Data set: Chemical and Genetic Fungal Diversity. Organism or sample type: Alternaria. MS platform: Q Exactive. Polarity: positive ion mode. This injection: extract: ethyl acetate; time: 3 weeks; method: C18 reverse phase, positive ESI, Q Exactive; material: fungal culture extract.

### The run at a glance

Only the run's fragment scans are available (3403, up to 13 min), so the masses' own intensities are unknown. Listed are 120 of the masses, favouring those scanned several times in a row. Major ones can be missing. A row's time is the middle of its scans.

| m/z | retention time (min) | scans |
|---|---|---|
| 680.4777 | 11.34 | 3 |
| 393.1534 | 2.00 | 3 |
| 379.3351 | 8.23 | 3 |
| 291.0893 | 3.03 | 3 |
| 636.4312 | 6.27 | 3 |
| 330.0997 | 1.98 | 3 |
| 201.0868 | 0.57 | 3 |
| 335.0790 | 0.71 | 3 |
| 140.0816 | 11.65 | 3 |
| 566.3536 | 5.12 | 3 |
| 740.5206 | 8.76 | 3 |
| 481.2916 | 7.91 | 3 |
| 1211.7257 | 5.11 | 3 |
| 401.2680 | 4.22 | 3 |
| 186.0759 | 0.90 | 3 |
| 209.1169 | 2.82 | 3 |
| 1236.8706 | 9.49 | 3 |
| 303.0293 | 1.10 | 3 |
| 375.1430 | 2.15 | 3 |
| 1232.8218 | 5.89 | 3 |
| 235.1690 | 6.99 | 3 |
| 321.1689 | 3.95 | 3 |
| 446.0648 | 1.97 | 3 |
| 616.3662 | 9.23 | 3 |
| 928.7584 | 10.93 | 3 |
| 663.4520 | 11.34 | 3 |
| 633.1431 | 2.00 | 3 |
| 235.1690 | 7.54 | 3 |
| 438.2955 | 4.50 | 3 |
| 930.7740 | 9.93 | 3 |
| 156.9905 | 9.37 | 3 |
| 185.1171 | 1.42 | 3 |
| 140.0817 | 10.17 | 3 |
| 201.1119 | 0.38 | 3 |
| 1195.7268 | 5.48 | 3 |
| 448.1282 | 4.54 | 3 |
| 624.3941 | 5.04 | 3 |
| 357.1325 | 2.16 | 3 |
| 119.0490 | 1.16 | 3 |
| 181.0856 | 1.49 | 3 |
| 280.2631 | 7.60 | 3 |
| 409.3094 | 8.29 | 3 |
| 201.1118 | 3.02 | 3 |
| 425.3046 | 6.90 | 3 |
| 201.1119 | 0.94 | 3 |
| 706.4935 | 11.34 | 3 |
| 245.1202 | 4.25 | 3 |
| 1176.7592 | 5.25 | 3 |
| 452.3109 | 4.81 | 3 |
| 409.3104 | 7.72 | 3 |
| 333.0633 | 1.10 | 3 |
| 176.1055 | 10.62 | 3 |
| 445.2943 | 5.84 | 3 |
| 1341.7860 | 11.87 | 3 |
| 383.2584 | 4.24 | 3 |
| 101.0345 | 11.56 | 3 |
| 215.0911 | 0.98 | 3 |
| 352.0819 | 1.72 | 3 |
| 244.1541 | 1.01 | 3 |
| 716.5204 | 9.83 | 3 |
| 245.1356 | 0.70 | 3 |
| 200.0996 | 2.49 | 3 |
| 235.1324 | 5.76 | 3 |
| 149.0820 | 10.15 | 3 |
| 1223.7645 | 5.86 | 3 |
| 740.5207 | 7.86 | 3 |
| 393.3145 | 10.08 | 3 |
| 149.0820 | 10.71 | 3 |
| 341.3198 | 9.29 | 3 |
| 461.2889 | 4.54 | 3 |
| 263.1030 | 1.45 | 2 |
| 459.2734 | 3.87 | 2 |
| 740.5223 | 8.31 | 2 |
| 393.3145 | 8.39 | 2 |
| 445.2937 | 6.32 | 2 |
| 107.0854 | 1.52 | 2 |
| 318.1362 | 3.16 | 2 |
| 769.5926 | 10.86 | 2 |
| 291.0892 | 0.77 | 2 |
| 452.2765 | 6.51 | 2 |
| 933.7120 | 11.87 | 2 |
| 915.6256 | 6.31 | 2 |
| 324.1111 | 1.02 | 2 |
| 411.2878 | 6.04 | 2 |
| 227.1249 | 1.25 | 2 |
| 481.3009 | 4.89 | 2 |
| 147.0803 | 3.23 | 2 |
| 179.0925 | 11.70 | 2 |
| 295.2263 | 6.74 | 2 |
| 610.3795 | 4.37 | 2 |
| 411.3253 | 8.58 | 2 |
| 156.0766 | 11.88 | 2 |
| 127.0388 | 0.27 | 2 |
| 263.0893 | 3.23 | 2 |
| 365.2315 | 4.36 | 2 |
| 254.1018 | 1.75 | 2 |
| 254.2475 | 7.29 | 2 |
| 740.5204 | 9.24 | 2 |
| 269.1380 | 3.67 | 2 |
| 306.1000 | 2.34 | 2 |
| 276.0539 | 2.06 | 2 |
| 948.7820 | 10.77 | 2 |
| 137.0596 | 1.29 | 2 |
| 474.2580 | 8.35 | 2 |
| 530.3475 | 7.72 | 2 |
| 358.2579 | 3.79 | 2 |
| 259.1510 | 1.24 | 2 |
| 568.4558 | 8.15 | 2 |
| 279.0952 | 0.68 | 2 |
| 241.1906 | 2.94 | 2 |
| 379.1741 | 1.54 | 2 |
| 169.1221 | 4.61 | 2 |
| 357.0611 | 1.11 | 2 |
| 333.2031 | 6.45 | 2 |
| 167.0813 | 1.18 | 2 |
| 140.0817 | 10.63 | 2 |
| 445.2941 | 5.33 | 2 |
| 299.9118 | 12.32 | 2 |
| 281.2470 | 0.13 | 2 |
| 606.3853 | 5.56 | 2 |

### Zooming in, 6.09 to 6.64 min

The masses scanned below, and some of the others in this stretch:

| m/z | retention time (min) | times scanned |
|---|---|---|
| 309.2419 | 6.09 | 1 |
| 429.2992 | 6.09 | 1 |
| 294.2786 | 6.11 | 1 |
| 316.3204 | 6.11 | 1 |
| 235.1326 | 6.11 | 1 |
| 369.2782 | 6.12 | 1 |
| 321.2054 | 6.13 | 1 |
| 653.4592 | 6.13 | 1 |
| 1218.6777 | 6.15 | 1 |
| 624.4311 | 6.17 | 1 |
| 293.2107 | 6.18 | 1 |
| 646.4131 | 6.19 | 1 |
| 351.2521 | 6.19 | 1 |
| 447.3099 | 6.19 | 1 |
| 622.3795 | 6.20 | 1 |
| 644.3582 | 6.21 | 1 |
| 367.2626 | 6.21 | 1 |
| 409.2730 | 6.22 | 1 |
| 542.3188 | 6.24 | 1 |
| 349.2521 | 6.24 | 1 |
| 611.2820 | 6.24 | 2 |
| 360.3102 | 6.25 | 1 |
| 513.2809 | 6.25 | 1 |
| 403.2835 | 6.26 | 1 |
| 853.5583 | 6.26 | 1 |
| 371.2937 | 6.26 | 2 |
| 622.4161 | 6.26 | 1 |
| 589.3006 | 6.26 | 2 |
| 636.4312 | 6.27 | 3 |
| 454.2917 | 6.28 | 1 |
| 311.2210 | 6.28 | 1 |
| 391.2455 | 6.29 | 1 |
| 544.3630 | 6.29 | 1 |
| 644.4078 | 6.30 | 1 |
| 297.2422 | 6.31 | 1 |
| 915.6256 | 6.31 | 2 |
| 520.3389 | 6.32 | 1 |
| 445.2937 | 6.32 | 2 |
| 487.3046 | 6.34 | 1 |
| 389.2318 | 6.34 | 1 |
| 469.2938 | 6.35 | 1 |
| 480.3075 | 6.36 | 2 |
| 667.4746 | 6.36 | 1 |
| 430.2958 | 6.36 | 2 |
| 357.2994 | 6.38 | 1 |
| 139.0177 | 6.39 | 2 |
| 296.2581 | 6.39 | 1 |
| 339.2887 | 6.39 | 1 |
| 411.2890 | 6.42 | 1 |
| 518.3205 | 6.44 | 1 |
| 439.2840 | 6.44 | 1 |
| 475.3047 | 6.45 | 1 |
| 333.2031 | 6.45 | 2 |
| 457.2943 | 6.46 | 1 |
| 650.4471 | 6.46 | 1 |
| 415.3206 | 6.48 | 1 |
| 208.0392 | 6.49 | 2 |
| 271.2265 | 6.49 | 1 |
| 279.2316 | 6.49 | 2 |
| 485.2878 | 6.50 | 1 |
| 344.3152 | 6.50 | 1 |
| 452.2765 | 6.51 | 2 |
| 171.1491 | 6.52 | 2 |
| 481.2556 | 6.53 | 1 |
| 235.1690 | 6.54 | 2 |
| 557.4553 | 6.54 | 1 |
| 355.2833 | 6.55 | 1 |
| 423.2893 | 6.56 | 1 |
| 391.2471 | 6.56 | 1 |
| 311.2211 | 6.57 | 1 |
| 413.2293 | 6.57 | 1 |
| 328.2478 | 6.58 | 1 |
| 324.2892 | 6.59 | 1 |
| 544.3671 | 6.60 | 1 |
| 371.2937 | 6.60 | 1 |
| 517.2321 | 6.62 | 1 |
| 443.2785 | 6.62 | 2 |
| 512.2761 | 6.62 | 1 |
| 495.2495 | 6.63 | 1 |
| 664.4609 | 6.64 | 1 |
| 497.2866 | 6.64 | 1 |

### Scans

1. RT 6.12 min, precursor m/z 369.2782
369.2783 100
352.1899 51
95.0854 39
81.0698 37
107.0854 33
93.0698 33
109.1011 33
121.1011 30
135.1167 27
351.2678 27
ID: Composition C25H37O2+; not identified further. Confidence 1.00. Class: Prenol lipids.
Peak assignments:
369.2783 C25H37O2+ (precursor)
351.2678 C25H35O+ loss of H2O
135.1167 C10H15+
121.1011 C9H13+
109.1011 C8H13+
107.0854 C8H11+
95.0854 C7H11+
93.0698 C7H9+
81.0698 C6H9+

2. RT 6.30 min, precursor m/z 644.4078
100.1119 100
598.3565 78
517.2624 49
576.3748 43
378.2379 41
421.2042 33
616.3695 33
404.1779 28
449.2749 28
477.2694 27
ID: Low-mass fragments fit 100.1119 C6H14N+.

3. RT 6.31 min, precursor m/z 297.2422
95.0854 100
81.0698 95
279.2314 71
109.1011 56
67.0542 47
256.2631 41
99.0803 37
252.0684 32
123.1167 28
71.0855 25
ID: Composition C18H33O3+; not identified further. Confidence 1.00.
Peak assignments:
279.2314 C18H31O2+ loss of H2O
123.1167 C9H15+
109.1011 C8H13+
99.0803 C6H11O+
95.0854 C7H11+
81.0698 C6H9+
71.0855 C5H11+
67.0542 C5H7+

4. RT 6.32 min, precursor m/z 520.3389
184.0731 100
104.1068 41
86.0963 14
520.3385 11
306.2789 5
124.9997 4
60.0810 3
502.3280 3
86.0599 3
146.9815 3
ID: Likely formula C26H50NO7P ([M+H]+, ion C26H51NO7P+). Confidence 0.96. Class: Glycerophospholipids.
Peak assignments:
520.3385 C26H51NO7P+ (precursor)
306.2789 C20H36NO+
184.0731 C5H15NO4P+
124.9997 C2H6O4P+
104.1068 C5H14NO+
86.0963 C5H12N+

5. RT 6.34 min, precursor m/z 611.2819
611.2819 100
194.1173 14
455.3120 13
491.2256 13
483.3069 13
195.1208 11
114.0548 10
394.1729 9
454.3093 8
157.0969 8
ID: Likely formula C33H40N4O6 ([M+Na]+, ion C33H40N4NaO6+). Another ion of the same compound would help confirm this. Confidence 0.74.
Peak assignments:
611.2819 C33H40N4NaO6+ (precursor)
491.2256 C25H32N4NaO5+
454.3093 C32H40NO+
394.1729 C20H25N3NaO4+
195.1208 C7H16N4NaO+
194.1173 C11H16NO2+
157.0969 C7H13N2O2+
114.0548 C5H8NO2+

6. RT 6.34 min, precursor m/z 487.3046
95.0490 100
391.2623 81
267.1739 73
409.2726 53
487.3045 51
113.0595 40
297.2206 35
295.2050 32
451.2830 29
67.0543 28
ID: Composition C29H43O6+; not identified further. Confidence 0.99.
Peak assignments:
487.3045 C29H43O6+ (precursor)
451.2830 C29H39O4+ loss of 2 H2O
409.2726 C27H37O3+ loss of C2H6O3
391.2623 C27H35O2+
297.2206 C21H29O+
295.2050 C21H27O+
267.1739 C19H23O+
113.0595 C6H9O2+
95.0490 C6H7O+
67.0543 C5H7+

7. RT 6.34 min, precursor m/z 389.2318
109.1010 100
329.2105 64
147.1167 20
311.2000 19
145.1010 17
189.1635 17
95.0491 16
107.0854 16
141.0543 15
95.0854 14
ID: Composition C23H33O5+; not identified further. Confidence 1.00. Class: Prenol lipids.
Peak assignments:
329.2105 C21H29O3+ loss of C2H4O2
311.2000 C21H27O2+ loss of C2H6O3
189.1635 C14H21+
147.1167 C11H15+
145.1010 C11H13+
141.0543 C7H9O3+
109.1010 C8H13+
107.0854 C8H11+
95.0854 C7H11+
95.0491 C6H7O+

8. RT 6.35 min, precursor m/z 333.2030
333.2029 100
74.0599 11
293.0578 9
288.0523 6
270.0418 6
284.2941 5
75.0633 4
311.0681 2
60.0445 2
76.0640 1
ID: Tentative composition C18H30NaO4+. This scan alone may not settle the call.

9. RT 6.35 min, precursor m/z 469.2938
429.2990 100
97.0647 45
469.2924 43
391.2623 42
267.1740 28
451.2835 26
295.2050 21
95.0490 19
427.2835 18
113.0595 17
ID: Precursor ion composition C29H41O5+; no structure assigned.
Peak assignments:
469.2924 C29H41O5+ (precursor)
451.2835 C29H39O4+ loss of H2O
427.2835 C27H39O4+ loss of C2H2O
391.2623 C27H35O2+ loss of C2H6O3
295.2050 C21H27O+
267.1740 C19H23O+
113.0595 C6H9O2+
97.0647 C6H9O+
95.0490 C6H7O+

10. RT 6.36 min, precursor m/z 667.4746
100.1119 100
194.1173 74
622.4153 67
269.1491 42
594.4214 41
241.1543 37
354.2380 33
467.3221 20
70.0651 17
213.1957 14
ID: Tentative composition C34H63N6O7+. Confidence 0.57.
Peak assignments:
622.4153 C32H56N5O7+ loss of C2H7N
594.4214 C31H56N5O6+ loss of C3H7NO
467.3221 C24H43N4O5+
354.2380 C18H32N3O4+
269.1491 C13H21N2O4+
241.1543 C12H21N2O3+
213.1957 C12H25N2O+
194.1173 C11H16NO2+
100.1119 C6H14N+
70.0651 C4H8N+

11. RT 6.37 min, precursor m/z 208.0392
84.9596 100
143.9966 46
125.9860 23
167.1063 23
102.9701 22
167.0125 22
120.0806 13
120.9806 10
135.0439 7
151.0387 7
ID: Reads as inorganic or metal-containing ion. Confidence 0.80.

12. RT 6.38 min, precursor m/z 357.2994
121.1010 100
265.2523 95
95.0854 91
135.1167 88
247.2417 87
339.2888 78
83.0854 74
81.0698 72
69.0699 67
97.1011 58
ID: Composition C21H41O4+; not identified further. Confidence 1.00. Class: Glycerolipids.
Peak assignments:
339.2888 C21H39O3+ loss of H2O
265.2523 C18H33O+ loss of C3H8O3
247.2417 C18H31+
135.1167 C10H15+
121.1010 C9H13+
97.1011 C7H13+
95.0854 C7H11+
83.0854 C6H11+
81.0698 C6H9+
69.0699 C5H9+

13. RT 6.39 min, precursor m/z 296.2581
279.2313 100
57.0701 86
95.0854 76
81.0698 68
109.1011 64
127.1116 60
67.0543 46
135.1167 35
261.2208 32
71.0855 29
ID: Composition C18H34NO2+; not identified further. Confidence 1.00.
Peak assignments:
279.2313 C18H31O2+ loss of NH3
261.2208 C18H29O+ loss of H2O + NH3
135.1167 C10H15+
127.1116 C8H15O+
109.1011 C8H13+
95.0854 C7H11+
81.0698 C6H9+
71.0855 C5H11+
67.0543 C5H7+
57.0701 C4H9+

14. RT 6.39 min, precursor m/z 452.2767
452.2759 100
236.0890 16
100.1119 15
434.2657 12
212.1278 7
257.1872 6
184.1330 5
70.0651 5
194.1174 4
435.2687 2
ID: Likely Antibiotic PF 1052, CCC(C)C1C(=O)C(=C(O)C2C3C(C)CC(C)CC3C=CC2C2(C)OC2C)C(=O)N1C or a close isomer (C26H39NO4, [M+Na]+). Confidence 0.77.
Peak assignments:
452.2759 C26H39NNaO4+ (precursor)
434.2657 C26H37NNaO3+ loss of H2O
257.1872 C16H26NaO+
236.0890 C10H15NNaO4+
212.1278 C11H18NO3+
194.1174 C11H16NO2+
184.1330 C10H18NO2+
100.1119 C6H14N+
70.0651 C4H8N+
Ranked candidates for C26H39NO4 [M+Na]+:
Antibiotic PF 1052, CCC(C)C1C(=O)C(=C(O)C2C3C(C)CC(C)CC3C=CC2C2(C)OC2C)C(=O)N1C, p=0.30
CC(C)CC1C(=O)C(=C(O)C2C3C(C)CC(C)CC3C=CC2C2(C)OC2C)C(=O)N1C, p=0.04
Myceliothermophin F, CC=C(C)C1C(C)=CC2(C)CC(C)(O)CCC2C1C(=O)C1=CC(O)(CC(C)C)NC1=O, p=0.03
something else, p=0.63

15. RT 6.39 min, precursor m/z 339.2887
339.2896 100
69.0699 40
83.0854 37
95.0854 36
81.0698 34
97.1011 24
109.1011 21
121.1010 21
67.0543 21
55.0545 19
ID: Composition C21H39O3+; not identified further. Confidence 1.00. Class: Glycerolipids.
Peak assignments:
339.2896 C21H39O3+ (precursor)
121.1010 C9H13+
109.1011 C8H13+
97.1011 C7H13+
95.0854 C7H11+
83.0854 C6H11+
81.0698 C6H9+
69.0699 C5H9+
67.0543 C5H7+
55.0545 C4H7+

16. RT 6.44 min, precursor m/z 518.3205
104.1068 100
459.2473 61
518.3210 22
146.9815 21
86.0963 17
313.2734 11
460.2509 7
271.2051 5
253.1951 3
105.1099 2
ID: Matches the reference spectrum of LPC 16:0: C24H50NO7P, ion [M+Na]+. Branching and the place of the chain on the backbone are not determined. Compound class: lysophosphatidylcholine.
Peak assignments:
518.3210 C24H50NNaO7P+ (precursor)
459.2473 C21H41NaO7P+ loss of C3H9N
313.2734 C19H37O3+
146.9815 C2H5NaO4P+
104.1068 C5H14NO+
86.0963 C5H12N+

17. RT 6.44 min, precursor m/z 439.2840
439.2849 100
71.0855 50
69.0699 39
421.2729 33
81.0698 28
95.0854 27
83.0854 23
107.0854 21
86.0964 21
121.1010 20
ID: Mass differences fit H2O to 421.2729. Low-mass fragments fit 121.1010 C9H13+, 107.0854 C8H11+, 95.0854 C7H11+, 86.0964 C5H12N+, 83.0854 C6H11+, 81.0698 C6H9+, 71.0855 C5H11+, 69.0699 C5H9+. Commonly read as 86.0964 (leucine or isoleucine immonium), though other structures fit.

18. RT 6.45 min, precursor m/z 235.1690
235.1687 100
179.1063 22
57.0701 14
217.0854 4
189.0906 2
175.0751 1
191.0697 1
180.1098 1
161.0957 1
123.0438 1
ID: Likely formula C15H22O2 ([M+H]+, ion C15H23O2+). Confidence 0.95.
Peak assignments:
235.1687 C15H23O2+ (precursor)
179.1063 C11H15O2+ loss of C4H8
161.0957 C11H13O+ loss of C4H10O
123.0438 C7H7O2+
57.0701 C4H9+
Ranked candidates for C15H22O2 [M+H]+:
3,5-Ditert-butyl-4-hydroxybenzaldehyde, CC(C)(C)c1cc(C=O)cc(C(C)(C)C)c1O, p=0.38
3,5-Di-tert-butylsalicylaldehyde, CC(C)(C)c1cc(C=O)c(O)c(C(C)(C)C)c1, p=0.19
3,5-Di-tert-butylbenzoic acid, CC(C)(C)c1cc(C(=O)O)cc(C(C)(C)C)c1, p=0.04
something else, p=0.39

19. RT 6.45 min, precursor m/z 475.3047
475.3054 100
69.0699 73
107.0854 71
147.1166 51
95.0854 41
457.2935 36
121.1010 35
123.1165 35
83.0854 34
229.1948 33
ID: Composition C28H43O6+; not identified further. Confidence 0.99.
Peak assignments:
475.3054 C28H43O6+ (precursor)
457.2935 C28H41O5+ loss of H2O
229.1948 C17H25+
147.1166 C11H15+
123.1165 C9H15+
121.1010 C9H13+
107.0854 C8H11+
95.0854 C7H11+
83.0854 C6H11+
69.0699 C5H9+

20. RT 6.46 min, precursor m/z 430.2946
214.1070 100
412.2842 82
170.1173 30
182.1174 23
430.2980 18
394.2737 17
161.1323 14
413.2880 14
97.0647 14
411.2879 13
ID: Level 2: C26H39NO4 | [M+H]+ | c1(O)c(C(=O)C2C3C(C)CC(C)CC3C=CC2C2(C)OC2C)c(O)c(C(C)CC)n1C.
Peak assignments:
430.2980 C26H40NO4+ (precursor)
412.2842 C26H38NO3+ loss of H2O
394.2737 C26H36NO2+ loss of 2 H2O
214.1070 C10H16NO4+
182.1174 C10H16NO2+
170.1173 C9H16NO2+
161.1323 C12H17+
97.0647 C6H9O+

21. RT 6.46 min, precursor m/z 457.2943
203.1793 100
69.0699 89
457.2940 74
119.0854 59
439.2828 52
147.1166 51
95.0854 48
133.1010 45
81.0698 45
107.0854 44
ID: Composition C28H41O5+; not identified further. Confidence 0.99.
Peak assignments:
457.2940 C28H41O5+ (precursor)
439.2828 C28H39O4+ loss of H2O
203.1793 C15H23+
147.1166 C11H15+
133.1010 C10H13+
119.0854 C9H11+
107.0854 C8H11+
95.0854 C7H11+
81.0698 C6H9+
69.0699 C5H9+

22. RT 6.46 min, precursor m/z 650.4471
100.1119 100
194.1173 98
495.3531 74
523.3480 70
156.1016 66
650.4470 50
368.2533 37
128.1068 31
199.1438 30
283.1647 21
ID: Likely formula C34H59N5O7 ([M+H]+, ion C34H60N5O7+). Confidence 1.00. Class: Peptidomimetics.
Peak assignments:
650.4470 C34H60N5O7+ (precursor)
523.3480 C27H47N4O6+
495.3531 C26H47N4O5+
368.2533 C19H34N3O4+
283.1647 C14H23N2O4+
199.1438 C10H19N2O2+
194.1173 C11H16NO2+
156.1016 C8H14NO2+
128.1068 C7H14NO+
100.1119 C6H14N+

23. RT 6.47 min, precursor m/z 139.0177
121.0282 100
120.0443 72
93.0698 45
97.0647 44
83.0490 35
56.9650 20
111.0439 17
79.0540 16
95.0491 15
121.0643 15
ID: Likely calcium adduct ion: CaC4H7N2O+. This scan alone may not settle the call. Confidence 0.77.

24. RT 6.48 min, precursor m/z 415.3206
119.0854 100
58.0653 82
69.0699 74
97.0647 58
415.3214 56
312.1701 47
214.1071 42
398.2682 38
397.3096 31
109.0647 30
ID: Composition C27H43O3+; not identified further. Confidence 1.00. Class: Steroids and steroid derivatives.
Peak assignments:
415.3214 C27H43O3+ (precursor)
397.3096 C27H41O2+ loss of H2O
119.0854 C9H11+
109.0647 C7H9O+
97.0647 C6H9O+
69.0699 C5H9+

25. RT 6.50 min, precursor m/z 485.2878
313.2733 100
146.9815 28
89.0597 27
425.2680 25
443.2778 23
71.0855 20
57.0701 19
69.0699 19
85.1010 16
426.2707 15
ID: A weak lead: LPG 16:0, C22H45O9P, [M+H]+. This scan alone may not settle the call. Confidence 0.64.
Peak assignments:
313.2733 C19H37O3+
89.0597 C4H9O2+
85.1010 C6H13+
71.0855 C5H11+
69.0699 C5H9+
57.0701 C4H9+

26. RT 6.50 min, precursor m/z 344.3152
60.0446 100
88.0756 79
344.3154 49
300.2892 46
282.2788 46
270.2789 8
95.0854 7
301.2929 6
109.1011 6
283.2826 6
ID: Likely formula C20H41NO3 ([M+H]+, ion C20H42NO3+). Confidence 0.70.
Peak assignments:
344.3154 C20H42NO3+ (precursor)
300.2892 C18H38NO2+ loss of C2H4O
282.2788 C18H36NO+ loss of C2H6O2
270.2789 C17H36NO+ loss of C3H6O2
109.1011 C8H13+
95.0854 C7H11+
88.0756 C4H10NO+
60.0446 C2H6NO+
Ranked candidates for C20H41NO3 [M+H]+:
4-(hydroxymethyl)-2-methyl-6-tetradecyl-1,3-oxazinan-5-ol, CCCCCCCCCCCCCCC1OC(C)NC(CO)C1O, p=0.39
something else, p=0.61

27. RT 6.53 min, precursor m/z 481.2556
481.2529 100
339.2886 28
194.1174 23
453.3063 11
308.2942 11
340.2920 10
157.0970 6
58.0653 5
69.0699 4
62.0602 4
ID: Composition C27H38NaO6+; not identified further. Another ion of the same compound would help confirm this.

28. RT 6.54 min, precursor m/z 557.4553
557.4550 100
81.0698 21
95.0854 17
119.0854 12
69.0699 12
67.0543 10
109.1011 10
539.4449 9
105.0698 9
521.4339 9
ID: Tentative composition C36H61O4+. Confidence 0.70.
Peak assignments:
557.4550 C36H61O4+ (precursor)
539.4449 C36H59O3+ loss of H2O
521.4339 C36H57O2+ loss of 2 H2O
119.0854 C9H11+
109.1011 C8H13+
105.0698 C8H9+
95.0854 C7H11+
81.0698 C6H9+
69.0699 C5H9+
67.0543 C5H7+

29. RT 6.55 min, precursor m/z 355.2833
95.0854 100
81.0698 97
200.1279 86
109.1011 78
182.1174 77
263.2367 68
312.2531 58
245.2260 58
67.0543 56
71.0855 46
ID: Likely formula C21H38O4 ([M+H]+, ion C21H39O4+). Confidence 0.84.
Peak assignments:
263.2367 C18H31O+ loss of C3H8O3
245.2260 C18H29+
109.1011 C8H13+
95.0854 C7H11+
81.0698 C6H9+
71.0855 C5H11+
67.0543 C5H7+

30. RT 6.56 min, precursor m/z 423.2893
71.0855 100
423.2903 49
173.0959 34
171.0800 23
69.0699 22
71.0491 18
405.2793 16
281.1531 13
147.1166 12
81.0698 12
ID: Composition C28H39O3+; not identified further. Confidence 0.99.
Peak assignments:
423.2903 C28H39O3+ (precursor)
405.2793 C28H37O2+ loss of H2O
281.1531 C19H21O2+
173.0959 C12H13O+
171.0800 C12H11O+
147.1166 C11H15+
81.0698 C6H9+
71.0855 C5H11+
71.0491 C4H7O+
69.0699 C5H9+

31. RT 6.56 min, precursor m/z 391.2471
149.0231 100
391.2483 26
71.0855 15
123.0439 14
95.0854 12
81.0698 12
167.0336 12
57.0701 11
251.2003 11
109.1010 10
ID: Likely formula C23H34O5 ([M+H]+, ion C23H35O5+). Confidence 0.93.
Peak assignments:
391.2483 C23H35O5+ (precursor)
251.2003 C16H27O2+
167.0336 C8H7O4+
149.0231 C8H5O3+
123.0439 C7H7O2+
109.1010 C8H13+
95.0854 C7H11+
81.0698 C6H9+
71.0855 C5H11+
57.0701 C4H9+

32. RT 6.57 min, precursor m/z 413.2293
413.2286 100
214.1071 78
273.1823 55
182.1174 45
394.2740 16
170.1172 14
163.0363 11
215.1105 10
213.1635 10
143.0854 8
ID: Appears at about the same time as scan 31, and together they fit one molecule, C23H34O5, as [M+H]+ there and [M+Na]+ here. So this ion is probably C23H34NaO5+.

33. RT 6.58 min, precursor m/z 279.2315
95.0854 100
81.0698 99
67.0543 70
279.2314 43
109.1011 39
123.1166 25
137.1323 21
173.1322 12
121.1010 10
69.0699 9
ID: Composition C18H31O2+; not identified further. Confidence 1.00.
Peak assignments:
279.2314 C18H31O2+ (precursor)
137.1323 C10H17+
123.1166 C9H15+
121.1010 C9H13+
109.1011 C8H13+
95.0854 C7H11+
81.0698 C6H9+
69.0699 C5H9+
67.0543 C5H7+

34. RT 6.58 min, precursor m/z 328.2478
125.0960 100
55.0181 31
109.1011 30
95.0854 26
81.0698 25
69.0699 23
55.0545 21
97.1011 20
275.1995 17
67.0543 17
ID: Composition C18H34NO4+; not identified further. Confidence 1.00.
Peak assignments:
275.1995 C18H27O2+ loss of 2 H2O + NH3
125.0960 C8H13O+
109.1011 C8H13+
97.1011 C7H13+
95.0854 C7H11+
81.0698 C6H9+
69.0699 C5H9+
67.0543 C5H7+
55.0545 C4H7+
55.0181 C3H3O+

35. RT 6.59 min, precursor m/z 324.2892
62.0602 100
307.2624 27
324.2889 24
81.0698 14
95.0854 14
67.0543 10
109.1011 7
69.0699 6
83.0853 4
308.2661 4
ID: [M+H]+ of NAE 18:2, C20H37NO2. Confidence 0.96.
Peak assignments:
324.2889 C20H38NO2+ (precursor)
307.2624 C20H35O2+ loss of NH3
109.1011 C8H13+
95.0854 C7H11+
83.0853 C6H11+
81.0698 C6H9+
69.0699 C5H9+
67.0543 C5H7+
62.0602 C2H8NO+

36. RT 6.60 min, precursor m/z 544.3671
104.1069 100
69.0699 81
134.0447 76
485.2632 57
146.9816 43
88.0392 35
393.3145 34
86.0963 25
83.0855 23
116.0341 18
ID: Tentative composition C25H54NO11+. The call may need more than this one scan. Confidence 0.68.
Peak assignments:
83.0855 C6H11+
69.0699 C5H9+

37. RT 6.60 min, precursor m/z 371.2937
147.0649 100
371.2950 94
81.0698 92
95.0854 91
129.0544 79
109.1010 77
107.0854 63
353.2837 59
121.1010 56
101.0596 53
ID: Composition C25H39O2+; not identified further. Confidence 1.00.
Peak assignments:
371.2950 C25H39O2+ (precursor)
353.2837 C25H37O+ loss of H2O
121.1010 C9H13+
109.1010 C8H13+
107.0854 C8H11+
101.0596 C5H9O2+
95.0854 C7H11+
81.0698 C6H9+

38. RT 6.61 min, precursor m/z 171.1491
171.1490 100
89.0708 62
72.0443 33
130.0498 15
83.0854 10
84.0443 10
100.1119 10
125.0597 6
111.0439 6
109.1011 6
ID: Likely formula C9H18N2O ([M+H]+, ion C9H19N2O+). Confidence 0.93.
Peak assignments:
171.1490 C9H19N2O+ (precursor)
109.1011 C8H13+ loss of CH6N2O
100.1119 C6H14N+ loss of C3H5NO
89.0708 C3H9N2O+ loss of C6H10
84.0443 C4H6NO+ loss of C5H13N
83.0854 C6H11+ loss of C3H8N2O
72.0443 C3H6NO+ loss of C6H13N
Ranked candidates for C9H18N2O [M+H]+:
3-Cyclohexyl-1,1-dimethylurea, CN(C)C(=O)NC1CCCCC1, p=0.14
something else, p=0.86

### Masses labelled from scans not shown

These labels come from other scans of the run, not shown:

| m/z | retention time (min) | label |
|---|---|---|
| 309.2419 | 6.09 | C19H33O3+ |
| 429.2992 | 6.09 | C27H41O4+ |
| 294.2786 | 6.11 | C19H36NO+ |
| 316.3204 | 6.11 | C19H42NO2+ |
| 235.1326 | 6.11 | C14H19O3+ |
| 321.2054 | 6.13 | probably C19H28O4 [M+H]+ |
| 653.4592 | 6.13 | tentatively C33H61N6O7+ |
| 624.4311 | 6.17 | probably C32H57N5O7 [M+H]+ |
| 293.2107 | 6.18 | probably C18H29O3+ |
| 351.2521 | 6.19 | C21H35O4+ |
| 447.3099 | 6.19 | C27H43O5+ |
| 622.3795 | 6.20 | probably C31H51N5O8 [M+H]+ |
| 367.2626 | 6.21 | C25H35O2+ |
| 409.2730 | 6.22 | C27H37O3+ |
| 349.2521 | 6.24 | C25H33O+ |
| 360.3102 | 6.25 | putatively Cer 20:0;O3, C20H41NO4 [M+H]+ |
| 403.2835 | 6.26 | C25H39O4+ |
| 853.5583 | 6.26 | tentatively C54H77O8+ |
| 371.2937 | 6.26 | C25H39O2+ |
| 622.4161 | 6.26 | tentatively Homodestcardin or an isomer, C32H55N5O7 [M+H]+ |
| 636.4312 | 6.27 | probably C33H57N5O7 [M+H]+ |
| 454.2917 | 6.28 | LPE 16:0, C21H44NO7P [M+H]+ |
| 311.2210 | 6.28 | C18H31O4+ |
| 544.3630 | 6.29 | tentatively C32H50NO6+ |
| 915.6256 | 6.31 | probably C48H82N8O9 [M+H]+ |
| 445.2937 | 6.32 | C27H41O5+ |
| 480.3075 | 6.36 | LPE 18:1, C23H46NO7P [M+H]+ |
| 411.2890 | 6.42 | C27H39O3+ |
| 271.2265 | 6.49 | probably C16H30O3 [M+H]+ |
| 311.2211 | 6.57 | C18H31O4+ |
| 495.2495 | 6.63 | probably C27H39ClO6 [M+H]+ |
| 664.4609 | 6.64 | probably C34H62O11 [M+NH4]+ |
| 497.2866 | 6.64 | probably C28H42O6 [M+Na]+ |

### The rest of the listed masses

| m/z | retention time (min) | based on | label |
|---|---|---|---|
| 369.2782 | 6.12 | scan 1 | C25H37O2+ |
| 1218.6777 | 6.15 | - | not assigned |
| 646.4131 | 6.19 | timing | probably [M+Na]+ of the molecule that gives 624.4311 (C32H57N5O7) |
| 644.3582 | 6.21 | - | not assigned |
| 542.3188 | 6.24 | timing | probably [M+Na]+ of the molecule that gives 520.3389 (C26H50NO7P) |
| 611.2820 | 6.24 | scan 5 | probably C33H40N4O6 [M+Na]+ |
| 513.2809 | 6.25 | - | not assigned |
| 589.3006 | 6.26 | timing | probably [M+H]+ of the molecule that gives 611.2820 (C33H40N4O6) |
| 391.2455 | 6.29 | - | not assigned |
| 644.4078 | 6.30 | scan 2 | not assigned |
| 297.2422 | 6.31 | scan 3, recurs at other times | C18H33O3+ (perhaps background, or a peak's tail) |
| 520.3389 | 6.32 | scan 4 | probably C26H50NO7P [M+H]+ |
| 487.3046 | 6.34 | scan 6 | C29H43O6+ |
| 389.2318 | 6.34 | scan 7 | C23H33O5+ |
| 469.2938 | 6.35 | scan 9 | C29H41O5+ |
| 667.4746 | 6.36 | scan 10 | tentatively C34H63N6O7+ |
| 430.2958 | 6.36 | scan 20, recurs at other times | putatively CCC(C)c1c(O)c(C(=O)C2C3C(C)CC(C)CC3C=CC2C2(C)OC2C)c(O)n1C, C26H39NO4 [M+H]+ (perhaps background, or a peak's tail) |
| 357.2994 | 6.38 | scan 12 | C21H41O4+ |
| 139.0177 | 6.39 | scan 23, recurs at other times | probably a calcium adduct ion (perhaps background, or a peak's tail) |
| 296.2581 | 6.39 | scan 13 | C18H34NO2+ |
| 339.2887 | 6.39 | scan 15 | C21H39O3+ |
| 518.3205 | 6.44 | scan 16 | putatively LPC 16:0, C24H50NO7P [M+Na]+ |
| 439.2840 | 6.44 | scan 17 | not assigned |
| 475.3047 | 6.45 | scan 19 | C28H43O6+ |
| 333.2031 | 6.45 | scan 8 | tentatively C18H30NaO4+ |
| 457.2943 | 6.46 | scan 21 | C28H41O5+ |
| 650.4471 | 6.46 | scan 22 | probably C34H59N5O7 [M+H]+ |
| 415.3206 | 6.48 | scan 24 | C27H43O3+ |
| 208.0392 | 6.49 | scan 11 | probably an inorganic or metal-containing ion |
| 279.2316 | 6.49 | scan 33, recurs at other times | C18H31O2+ (perhaps background, or a peak's tail) |
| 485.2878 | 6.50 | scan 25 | tentatively LPG 16:0, C22H45O9P [M+H]+ |
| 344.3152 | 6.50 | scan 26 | probably C20H41NO3 [M+H]+ |
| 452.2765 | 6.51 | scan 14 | likely Antibiotic PF 1052 or an isomer, C26H39NO4 [M+Na]+ |
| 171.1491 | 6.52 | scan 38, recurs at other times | probably C9H18N2O [M+H]+ (perhaps background, or a peak's tail) |
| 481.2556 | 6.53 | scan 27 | probably C27H38NaO6+ |
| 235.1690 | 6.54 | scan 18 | probably C15H22O2 [M+H]+ |
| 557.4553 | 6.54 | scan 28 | tentatively C36H61O4+ |
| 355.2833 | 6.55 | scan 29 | probably C21H38O4 [M+H]+ |
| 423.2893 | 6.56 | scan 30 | C28H39O3+ |
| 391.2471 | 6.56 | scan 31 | probably C23H34O5 [M+H]+ |
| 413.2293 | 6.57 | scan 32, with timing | probably [M+Na]+ of the molecule that gives 391.2471 (C23H34O5) |
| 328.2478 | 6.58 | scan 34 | C18H34NO4+ |
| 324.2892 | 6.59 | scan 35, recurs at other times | NAE 18:2, C20H37NO2 [M+H]+ (perhaps background, or a peak's tail) |
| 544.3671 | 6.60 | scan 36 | tentatively C25H54NO11+ |
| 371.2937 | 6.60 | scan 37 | C25H39O2+ |
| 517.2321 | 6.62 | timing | probably [M+Na]+ of the molecule that gives 495.2495 (C27H39ClO6) |
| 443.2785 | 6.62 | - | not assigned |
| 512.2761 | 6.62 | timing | probably [M+NH4]+ of the molecule that gives 495.2495 (C27H39ClO6) |

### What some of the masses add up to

- At 6.17 min, 2 masses probably come from one molecule, C32H57N5O7: 624.4311 [M+H]+ and 646.4131 [M+Na]+.
- At 6.24 min, 2 masses probably come from one molecule, C33H40N4O6: 611.2820 [M+Na]+ and 589.3006 [M+H]+.
- At 6.32 min, 2 masses probably come from one molecule, C26H50NO7P: 520.3389 [M+H]+ and 542.3188 [M+Na]+.
- At 6.56 min, 2 masses probably come from one molecule, C23H34O5: 391.2471 [M+H]+ and 413.2293 [M+Na]+.
- At 6.63 min, 3 masses probably come from one molecule, C27H39ClO6: 495.2495 [M+H]+, 517.2321 [M+Na]+ and 512.2761 [M+NH4]+.